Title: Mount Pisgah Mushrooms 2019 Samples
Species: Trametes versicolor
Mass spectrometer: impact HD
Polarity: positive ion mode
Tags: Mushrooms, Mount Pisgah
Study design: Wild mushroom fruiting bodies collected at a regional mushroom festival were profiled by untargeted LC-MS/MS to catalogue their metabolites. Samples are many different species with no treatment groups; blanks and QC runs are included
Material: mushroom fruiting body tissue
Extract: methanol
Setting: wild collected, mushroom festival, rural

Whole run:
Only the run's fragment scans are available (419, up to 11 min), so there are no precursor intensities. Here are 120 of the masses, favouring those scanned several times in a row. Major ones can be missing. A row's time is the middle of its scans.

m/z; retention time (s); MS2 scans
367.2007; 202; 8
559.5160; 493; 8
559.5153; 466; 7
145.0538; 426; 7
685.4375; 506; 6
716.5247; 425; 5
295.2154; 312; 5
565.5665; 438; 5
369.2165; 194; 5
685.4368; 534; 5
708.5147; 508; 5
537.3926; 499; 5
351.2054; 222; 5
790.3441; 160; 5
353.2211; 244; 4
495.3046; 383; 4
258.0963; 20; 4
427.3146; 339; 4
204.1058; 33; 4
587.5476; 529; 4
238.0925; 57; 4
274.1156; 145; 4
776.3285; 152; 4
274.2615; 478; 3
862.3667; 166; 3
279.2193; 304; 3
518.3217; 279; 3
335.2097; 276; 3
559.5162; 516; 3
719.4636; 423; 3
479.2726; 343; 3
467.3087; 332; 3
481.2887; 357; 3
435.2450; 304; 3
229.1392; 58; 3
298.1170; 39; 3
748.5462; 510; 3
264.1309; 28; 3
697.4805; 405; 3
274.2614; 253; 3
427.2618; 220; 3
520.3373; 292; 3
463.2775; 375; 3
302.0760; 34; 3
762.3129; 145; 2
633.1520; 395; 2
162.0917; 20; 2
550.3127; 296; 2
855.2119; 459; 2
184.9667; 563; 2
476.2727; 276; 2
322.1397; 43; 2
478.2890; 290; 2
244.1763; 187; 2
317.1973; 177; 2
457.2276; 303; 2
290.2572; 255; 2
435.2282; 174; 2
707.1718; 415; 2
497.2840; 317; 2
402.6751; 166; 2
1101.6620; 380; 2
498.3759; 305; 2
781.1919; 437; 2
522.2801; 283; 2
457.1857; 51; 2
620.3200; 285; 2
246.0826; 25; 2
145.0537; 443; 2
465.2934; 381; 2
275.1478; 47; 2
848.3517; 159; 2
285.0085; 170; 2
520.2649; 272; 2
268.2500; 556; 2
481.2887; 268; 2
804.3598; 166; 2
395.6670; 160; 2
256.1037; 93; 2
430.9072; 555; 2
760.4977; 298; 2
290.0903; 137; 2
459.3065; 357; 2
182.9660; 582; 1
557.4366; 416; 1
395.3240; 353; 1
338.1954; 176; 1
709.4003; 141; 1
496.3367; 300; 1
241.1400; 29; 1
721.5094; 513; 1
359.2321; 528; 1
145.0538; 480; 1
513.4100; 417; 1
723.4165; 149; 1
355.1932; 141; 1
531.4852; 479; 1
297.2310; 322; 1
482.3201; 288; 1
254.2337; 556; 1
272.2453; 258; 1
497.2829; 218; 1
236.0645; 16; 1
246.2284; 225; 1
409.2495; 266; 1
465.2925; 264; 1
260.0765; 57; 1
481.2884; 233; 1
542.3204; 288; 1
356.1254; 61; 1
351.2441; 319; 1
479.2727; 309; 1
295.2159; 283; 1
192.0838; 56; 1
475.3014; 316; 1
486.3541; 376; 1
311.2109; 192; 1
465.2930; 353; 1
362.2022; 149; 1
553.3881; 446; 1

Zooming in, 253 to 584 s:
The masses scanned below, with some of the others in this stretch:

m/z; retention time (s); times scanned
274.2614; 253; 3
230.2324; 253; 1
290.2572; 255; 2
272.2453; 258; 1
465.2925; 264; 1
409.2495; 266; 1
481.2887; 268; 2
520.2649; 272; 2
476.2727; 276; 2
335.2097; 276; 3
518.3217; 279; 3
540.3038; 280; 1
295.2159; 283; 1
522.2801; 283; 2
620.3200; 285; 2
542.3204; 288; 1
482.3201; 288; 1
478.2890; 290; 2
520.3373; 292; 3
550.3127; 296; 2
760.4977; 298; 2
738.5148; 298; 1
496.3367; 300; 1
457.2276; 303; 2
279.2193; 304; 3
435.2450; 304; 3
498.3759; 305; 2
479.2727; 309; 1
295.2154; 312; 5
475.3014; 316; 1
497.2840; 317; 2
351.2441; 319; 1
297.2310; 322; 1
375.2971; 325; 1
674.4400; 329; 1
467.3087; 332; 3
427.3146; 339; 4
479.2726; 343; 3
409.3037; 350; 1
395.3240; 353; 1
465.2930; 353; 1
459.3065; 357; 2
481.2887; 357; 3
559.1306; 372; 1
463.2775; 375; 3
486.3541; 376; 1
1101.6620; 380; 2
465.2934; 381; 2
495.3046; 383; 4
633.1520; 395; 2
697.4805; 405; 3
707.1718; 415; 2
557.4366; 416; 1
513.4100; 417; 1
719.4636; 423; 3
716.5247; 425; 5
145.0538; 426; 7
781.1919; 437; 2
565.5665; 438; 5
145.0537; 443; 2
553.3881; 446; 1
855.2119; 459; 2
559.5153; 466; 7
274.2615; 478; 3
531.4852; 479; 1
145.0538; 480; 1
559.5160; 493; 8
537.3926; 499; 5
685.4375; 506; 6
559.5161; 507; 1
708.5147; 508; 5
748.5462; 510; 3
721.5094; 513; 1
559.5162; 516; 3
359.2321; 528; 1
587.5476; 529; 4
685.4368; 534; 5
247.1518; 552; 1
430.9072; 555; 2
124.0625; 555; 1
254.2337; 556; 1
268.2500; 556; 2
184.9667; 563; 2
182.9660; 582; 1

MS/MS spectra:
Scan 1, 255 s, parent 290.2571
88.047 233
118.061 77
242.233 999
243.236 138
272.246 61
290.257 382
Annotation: Unassigned.

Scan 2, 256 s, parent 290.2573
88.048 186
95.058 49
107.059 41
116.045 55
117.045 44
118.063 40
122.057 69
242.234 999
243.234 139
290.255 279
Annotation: No annotation.

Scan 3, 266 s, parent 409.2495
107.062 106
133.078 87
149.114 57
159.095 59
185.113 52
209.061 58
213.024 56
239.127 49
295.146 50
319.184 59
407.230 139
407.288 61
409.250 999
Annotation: Best ion formula, uncertain: C25H33N2O3+. This scan alone may not settle the call.

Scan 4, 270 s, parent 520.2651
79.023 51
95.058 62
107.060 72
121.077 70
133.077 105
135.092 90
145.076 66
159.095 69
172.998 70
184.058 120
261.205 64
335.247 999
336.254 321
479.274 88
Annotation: By mass alone: 145.076 C9H9N2+, 135.092 C8H11N2+, 107.060 C6H7N2+.

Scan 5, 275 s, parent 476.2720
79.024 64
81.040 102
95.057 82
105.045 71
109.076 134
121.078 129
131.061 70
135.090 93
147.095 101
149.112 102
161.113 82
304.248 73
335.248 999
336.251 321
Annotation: By mass alone: 109.076 C6H9N2+, 105.045 C6H5N2+.

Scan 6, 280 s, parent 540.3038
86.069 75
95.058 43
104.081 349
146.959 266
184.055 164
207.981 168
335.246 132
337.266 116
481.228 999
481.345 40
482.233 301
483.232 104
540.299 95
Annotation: Precursor loses C3H9N to 481.228. By mass alone: 104.081 C3H10N3O+.

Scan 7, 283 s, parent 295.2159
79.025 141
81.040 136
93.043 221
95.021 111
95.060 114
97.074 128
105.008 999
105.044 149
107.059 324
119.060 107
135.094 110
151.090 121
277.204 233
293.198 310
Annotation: Precursor loses H2O to 277.204. By mass alone: 119.060 C7H7N2+, 105.044 C6H5N2+, 95.060 C5H7N2+.

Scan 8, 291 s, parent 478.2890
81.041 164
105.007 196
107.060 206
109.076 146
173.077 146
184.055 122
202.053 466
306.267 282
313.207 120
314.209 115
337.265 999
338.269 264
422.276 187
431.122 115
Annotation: By mass alone: 109.076 C6H9N2+, 107.060 C6H7N2+.

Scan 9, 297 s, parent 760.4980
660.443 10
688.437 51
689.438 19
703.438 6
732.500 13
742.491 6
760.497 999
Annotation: Tentatively Ternatin, CCC(C)C1NC(=O)C(C(O)C(C)C)NC(=O)C(C)N(C)C(=O)C(C)N(C)C(=O)C(CC(C)C)NC(=O)C(CC(C)C)N(C)C(=O)C(C)N(C)C1=O or a related isomer (C37H67N7O8, [M+Na]+).
Assigned peaks:
m/z 760.497 precursor
m/z 732.500 C36H67N7NaO7+ loss of CO
m/z 703.438 C34H60N6NaO8+ loss of C3H7N

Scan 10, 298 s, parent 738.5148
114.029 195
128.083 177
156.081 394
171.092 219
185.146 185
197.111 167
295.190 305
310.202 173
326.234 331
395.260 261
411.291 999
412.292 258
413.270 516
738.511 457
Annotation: Elutes with scan 9, and the two masses fit one molecule, C37H67N7O8, as [M+Na]+ there and [M+H]+ here. Tentatively Ternatin, CCC(C)C1NC(=O)C(C(O)C(C)C)NC(=O)C(C)N(C)C(=O)C(C)N(C)C(=O)C(CC(C)C)NC(=O)C(CC(C)C)N(C)C(=O)C(C)N(C)C1=O or a related isomer (C37H67N7O8, [M+H]+).
Assigned peaks:
m/z 738.511 precursor
m/z 295.190 C17H27O4+
m/z 171.092 C11H11N2+
m/z 156.081 C11H10N+
m/z 128.083 C5H10N3O+
m/z 114.029 C3H4N3O2+

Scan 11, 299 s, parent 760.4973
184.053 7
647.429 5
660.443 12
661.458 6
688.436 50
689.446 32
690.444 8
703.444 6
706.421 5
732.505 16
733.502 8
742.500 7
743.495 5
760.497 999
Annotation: Tentatively Ternatin, CCC(C)C1NC(=O)C(C(O)C(C)C)NC(=O)C(C)N(C)C(=O)C(C)N(C)C(=O)C(CC(C)C)NC(=O)C(CC(C)C)N(C)C(=O)C(C)N(C)C1=O or a related isomer (C37H67N7O8, [M+Na]+).
Assigned peaks:
m/z 760.497 precursor
m/z 743.495 C37H66N7NaO7+•
m/z 184.053 C12H8O2+•

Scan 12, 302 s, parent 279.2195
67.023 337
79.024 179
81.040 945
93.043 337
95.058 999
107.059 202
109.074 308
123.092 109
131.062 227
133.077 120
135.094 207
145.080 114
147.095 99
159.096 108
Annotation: By mass alone: 123.092 C7H11N2+.

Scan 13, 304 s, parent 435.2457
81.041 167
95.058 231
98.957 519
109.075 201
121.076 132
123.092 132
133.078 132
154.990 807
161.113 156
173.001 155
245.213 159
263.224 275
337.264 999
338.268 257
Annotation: By mass alone: 123.092 C7H11N2+, 121.076 C7H9N2+, 109.075 C6H9N2+.

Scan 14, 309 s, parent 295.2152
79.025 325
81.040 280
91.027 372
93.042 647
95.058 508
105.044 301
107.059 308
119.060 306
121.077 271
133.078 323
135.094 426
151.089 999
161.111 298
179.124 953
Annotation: By mass alone: 119.060 C7H7N2+.

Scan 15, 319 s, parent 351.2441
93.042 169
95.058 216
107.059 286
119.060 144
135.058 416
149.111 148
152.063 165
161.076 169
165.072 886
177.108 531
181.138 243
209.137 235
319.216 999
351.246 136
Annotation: Best ion formula, uncertain: C23H31N2O+. This scan alone may not settle the call. Some main peaks are unassigned, so the spectrum may be mixed.

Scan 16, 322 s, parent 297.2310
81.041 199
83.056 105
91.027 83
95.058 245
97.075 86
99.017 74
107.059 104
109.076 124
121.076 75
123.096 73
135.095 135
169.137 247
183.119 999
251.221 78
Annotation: By mass alone: 121.076 C7H9N2+, 109.076 C6H9N2+, 97.075 C5H9N2+.

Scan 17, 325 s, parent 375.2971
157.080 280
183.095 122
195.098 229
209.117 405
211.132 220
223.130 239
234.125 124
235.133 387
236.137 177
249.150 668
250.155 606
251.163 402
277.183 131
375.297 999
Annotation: Unknown.

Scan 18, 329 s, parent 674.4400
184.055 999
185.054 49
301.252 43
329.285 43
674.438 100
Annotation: Best ion formula, uncertain: C35H65NO9P+. This ion alone may not settle the call. Some main peaks are unassigned, so the spectrum may be mixed.

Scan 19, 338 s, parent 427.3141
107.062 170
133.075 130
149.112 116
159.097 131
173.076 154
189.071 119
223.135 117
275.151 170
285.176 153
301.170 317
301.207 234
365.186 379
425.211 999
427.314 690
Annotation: By mass alone: 133.075 C8H9N2+.

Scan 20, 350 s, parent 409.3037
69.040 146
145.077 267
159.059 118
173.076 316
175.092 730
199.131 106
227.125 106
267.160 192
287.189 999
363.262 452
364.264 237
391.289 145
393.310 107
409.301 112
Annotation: Precursor loses C2H6O to 363.262.

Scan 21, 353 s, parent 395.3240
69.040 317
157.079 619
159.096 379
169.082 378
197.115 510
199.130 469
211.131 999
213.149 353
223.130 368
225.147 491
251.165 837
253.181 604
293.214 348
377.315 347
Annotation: Unknown.

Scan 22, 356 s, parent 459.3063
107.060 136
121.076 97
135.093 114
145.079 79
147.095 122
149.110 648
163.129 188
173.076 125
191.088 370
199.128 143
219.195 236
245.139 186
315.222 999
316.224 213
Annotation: By mass alone: 121.076 C7H9N2+, 107.060 C6H7N2+.

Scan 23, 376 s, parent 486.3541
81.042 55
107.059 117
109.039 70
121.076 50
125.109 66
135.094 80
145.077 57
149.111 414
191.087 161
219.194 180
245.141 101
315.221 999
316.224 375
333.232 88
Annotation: By mass alone: 121.076 C7H9N2+, 109.039 C5H5N2O+.

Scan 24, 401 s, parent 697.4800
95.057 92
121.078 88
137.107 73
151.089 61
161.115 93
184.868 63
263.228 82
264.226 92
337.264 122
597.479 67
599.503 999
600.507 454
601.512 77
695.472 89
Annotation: C39H70O8P+; most likely C39H69O8P as [M+H]+. No structure assigned. Class: Glycerophospholipids.
Assigned peaks:
m/z 599.503 C39H67O4+ loss of H3PO4

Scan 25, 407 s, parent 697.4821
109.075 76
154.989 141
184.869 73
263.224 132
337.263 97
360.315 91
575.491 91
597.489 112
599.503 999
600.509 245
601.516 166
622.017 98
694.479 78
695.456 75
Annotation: [M+H]+ of PA 36:4, C39H69O8P.
Assigned peaks:
m/z 601.516 C39H69O4+ loss of HO4P
m/z 600.509 C39H68O4+•
m/z 599.503 C39H67O4+ loss of H3PO4
m/z 597.489 C39H65O4+
m/z 154.989 C6H4O3P+

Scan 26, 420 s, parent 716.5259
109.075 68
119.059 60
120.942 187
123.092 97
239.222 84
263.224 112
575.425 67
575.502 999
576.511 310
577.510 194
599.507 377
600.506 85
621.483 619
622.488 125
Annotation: PE 34:2, C39H74NO8P, [M+H]+; phosphatidylethanolamine by its class-specific fragments.
Assigned peaks:
m/z 621.483 C34H70O7P+ loss of C5H5NO
m/z 576.511 C33H71NO4P+
m/z 575.502 C37H67O4+
m/z 263.224 C17H29NO+•

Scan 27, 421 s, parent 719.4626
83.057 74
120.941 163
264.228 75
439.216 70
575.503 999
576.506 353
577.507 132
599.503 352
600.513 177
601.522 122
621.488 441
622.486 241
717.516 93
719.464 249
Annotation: C39H69NaO8P+; most likely C39H69O8P as [M+Na]+. No structure assigned. Class: Glycerophospholipids. This scan alone may not settle the call.
Assigned peaks:
m/z 719.464 precursor
m/z 621.488 C39H66NaO4+ loss of H3PO4
m/z 599.503 C37H68NaO4+

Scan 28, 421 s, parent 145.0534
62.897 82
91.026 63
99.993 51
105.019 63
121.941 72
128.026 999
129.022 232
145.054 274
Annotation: Best ion formula, uncertain: C6H10ClN2+. This scan alone may not settle the call.
Assigned peaks:
m/z 145.054 precursor
m/z 129.022 C5H6ClN2+ loss of CH4
m/z 128.026 C6H7ClN+ loss of NH3

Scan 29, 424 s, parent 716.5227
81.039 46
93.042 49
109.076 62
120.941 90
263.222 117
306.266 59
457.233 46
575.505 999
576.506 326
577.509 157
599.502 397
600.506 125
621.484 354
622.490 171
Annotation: Fragments are those of a phosphatidylethanolamine. Mass fits PE 34:2, C39H74NO8P, as [M+H]+. Sum composition; the individual chains are not resolved.
Assigned peaks:
m/z 621.484 C34H70O7P+ loss of C5H5NO
m/z 575.505 C37H67O4+
m/z 263.222 C14H31O4+

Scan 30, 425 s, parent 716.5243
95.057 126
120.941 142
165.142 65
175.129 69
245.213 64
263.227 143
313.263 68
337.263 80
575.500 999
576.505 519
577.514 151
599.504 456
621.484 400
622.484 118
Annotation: Fragments are those of a phosphatidylethanolamine. Mass fits PE 34:2, C39H74NO8P, as [M+H]+.
Assigned peaks:
m/z 622.484 C33H69NO7P+ loss of C6H6O
m/z 621.484 C34H70O7P+ loss of C5H5NO

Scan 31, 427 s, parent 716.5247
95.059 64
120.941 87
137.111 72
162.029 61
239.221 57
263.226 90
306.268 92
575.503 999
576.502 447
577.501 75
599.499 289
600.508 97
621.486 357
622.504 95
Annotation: phosphatidylethanolamine; PE 34:2; C39H74NO8P; [M+H]+.
Assigned peaks:
m/z 621.486 C34H70O7P+ loss of C5H5NO
m/z 575.503 C37H67O4+

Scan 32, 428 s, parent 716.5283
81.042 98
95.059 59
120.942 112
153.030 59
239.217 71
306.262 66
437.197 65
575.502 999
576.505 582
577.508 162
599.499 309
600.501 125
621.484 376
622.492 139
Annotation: Lipid: PE 34:2 (C39H74NO8P, [M+H]+).
Assigned peaks:
m/z 621.484 C34H70O7P+ loss of C5H5NO
m/z 575.502 C37H67O4+

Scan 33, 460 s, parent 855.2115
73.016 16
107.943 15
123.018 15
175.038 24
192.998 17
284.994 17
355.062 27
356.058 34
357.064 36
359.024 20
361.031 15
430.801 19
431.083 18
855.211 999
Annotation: Best ion formula, uncertain: C42H40NaO18+.
Assigned peaks:
m/z 855.211 precursor
m/z 361.031 C18H10NaO7+
m/z 359.024 C13H11O12+
m/z 357.064 C9H18NaO13+
m/z 355.062 C13H16NaO10+
m/z 192.998 C5H5O8+
m/z 175.038 C10H7O3+

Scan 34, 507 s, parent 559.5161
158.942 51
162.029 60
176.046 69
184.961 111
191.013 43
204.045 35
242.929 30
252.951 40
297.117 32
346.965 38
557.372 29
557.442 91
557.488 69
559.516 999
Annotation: Likely inorganic or metal-containing ion. This scan alone may not settle the call.

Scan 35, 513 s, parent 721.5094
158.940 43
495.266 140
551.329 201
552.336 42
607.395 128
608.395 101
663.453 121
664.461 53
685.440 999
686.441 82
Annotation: Best ion formula, uncertain: C44H70N2O4P+. This ion alone may not settle the call. Some main peaks are unassigned, so the spectrum may be mixed.

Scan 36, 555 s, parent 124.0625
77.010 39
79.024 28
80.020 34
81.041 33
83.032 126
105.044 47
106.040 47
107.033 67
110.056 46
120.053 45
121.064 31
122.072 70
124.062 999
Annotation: No annotation.

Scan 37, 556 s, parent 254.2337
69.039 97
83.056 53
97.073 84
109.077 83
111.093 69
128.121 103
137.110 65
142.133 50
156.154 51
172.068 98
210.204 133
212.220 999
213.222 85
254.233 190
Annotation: By mass alone: 142.133 C7H16N3+, 109.077 C6H9N2+.

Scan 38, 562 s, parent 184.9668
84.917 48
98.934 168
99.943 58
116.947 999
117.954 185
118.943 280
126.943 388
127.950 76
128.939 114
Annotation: Likely inorganic or metal-containing ion.

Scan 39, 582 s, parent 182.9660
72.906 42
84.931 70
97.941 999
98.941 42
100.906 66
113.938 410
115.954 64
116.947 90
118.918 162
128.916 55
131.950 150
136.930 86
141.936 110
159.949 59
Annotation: Likely inorganic or metal-containing ion.

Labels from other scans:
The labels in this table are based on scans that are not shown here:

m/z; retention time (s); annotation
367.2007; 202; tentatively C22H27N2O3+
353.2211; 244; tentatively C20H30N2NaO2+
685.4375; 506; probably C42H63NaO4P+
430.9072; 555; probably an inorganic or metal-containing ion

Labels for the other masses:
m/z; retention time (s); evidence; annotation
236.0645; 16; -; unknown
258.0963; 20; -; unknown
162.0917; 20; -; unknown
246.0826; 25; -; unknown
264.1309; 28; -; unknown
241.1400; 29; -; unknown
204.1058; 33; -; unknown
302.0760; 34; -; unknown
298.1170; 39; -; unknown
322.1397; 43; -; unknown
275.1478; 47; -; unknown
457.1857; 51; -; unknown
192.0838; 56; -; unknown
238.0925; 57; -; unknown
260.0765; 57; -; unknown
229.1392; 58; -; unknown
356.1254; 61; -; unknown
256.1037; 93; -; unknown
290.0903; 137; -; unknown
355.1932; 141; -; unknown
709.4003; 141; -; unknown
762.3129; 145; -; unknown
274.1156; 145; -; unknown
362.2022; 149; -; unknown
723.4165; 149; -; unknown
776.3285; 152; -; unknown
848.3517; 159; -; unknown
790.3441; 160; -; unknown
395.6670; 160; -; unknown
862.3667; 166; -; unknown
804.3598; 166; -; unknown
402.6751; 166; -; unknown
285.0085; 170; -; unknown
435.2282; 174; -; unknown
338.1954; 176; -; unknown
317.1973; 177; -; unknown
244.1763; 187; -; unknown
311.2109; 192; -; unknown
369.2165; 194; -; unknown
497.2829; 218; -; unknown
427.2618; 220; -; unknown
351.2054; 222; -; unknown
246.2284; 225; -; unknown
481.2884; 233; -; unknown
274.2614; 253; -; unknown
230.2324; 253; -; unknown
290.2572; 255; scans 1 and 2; unknown
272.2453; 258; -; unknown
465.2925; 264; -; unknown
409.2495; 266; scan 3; tentatively C25H33N2O3+
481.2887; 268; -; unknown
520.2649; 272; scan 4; unknown
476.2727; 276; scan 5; unknown
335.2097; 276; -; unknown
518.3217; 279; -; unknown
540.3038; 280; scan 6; unknown
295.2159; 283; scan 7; unknown
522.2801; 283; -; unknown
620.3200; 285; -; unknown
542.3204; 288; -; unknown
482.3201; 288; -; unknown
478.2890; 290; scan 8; unknown
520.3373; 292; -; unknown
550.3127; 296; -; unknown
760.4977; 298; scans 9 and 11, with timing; probably [M+Na]+ of the molecule that gives 738.5148 (tentatively Ternatin or an isomer)
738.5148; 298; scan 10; tentatively Ternatin or an isomer, C37H67N7O8 [M+H]+
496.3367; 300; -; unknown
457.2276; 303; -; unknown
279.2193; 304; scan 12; unknown
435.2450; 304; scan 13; unknown
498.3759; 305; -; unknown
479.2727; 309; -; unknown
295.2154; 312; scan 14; unknown
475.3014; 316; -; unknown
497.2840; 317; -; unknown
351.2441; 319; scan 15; tentatively C23H31N2O+ (the spectrum may be mixed)
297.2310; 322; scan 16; unknown
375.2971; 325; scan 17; unknown
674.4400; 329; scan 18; tentatively C35H65NO9P+ (the spectrum may be mixed)
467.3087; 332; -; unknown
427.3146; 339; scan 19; unknown
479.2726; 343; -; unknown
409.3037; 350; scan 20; unknown
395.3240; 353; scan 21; unknown
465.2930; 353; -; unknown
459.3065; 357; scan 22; unknown
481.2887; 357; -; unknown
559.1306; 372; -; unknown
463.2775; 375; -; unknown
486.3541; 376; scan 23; unknown
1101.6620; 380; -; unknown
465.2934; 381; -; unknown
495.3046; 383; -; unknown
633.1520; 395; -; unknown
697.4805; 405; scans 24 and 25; PA 36:4, C39H69O8P [M+H]+
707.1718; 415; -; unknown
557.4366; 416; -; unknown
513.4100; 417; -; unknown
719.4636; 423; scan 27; probably C39H69O8P [M+Na]+
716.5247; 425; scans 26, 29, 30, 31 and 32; PE 34:2, C39H74NO8P [M+H]+
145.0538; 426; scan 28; tentatively C6H10ClN2+
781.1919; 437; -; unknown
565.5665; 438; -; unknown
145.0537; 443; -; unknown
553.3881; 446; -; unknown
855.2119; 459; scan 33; tentatively C42H40NaO18+
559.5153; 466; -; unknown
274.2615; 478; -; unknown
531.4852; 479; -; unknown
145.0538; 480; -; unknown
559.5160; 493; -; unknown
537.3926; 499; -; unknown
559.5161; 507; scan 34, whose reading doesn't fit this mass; unknown
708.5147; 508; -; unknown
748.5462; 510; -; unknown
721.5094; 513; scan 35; tentatively C44H70N2O4P+ (the spectrum may be mixed)
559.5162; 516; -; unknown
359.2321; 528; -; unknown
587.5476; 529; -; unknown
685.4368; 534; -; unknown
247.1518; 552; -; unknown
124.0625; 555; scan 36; unknown
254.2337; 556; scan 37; unknown
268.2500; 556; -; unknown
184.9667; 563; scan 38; probably an inorganic or metal-containing ion
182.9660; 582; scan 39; probably an inorganic or metal-containing ion

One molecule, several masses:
- At 298 s, 2 masses probably come from one molecule, tentatively Ternatin or an isomer (C37H67N7O8): 738.5148 [M+H]+ and 760.4977 [M+Na]+.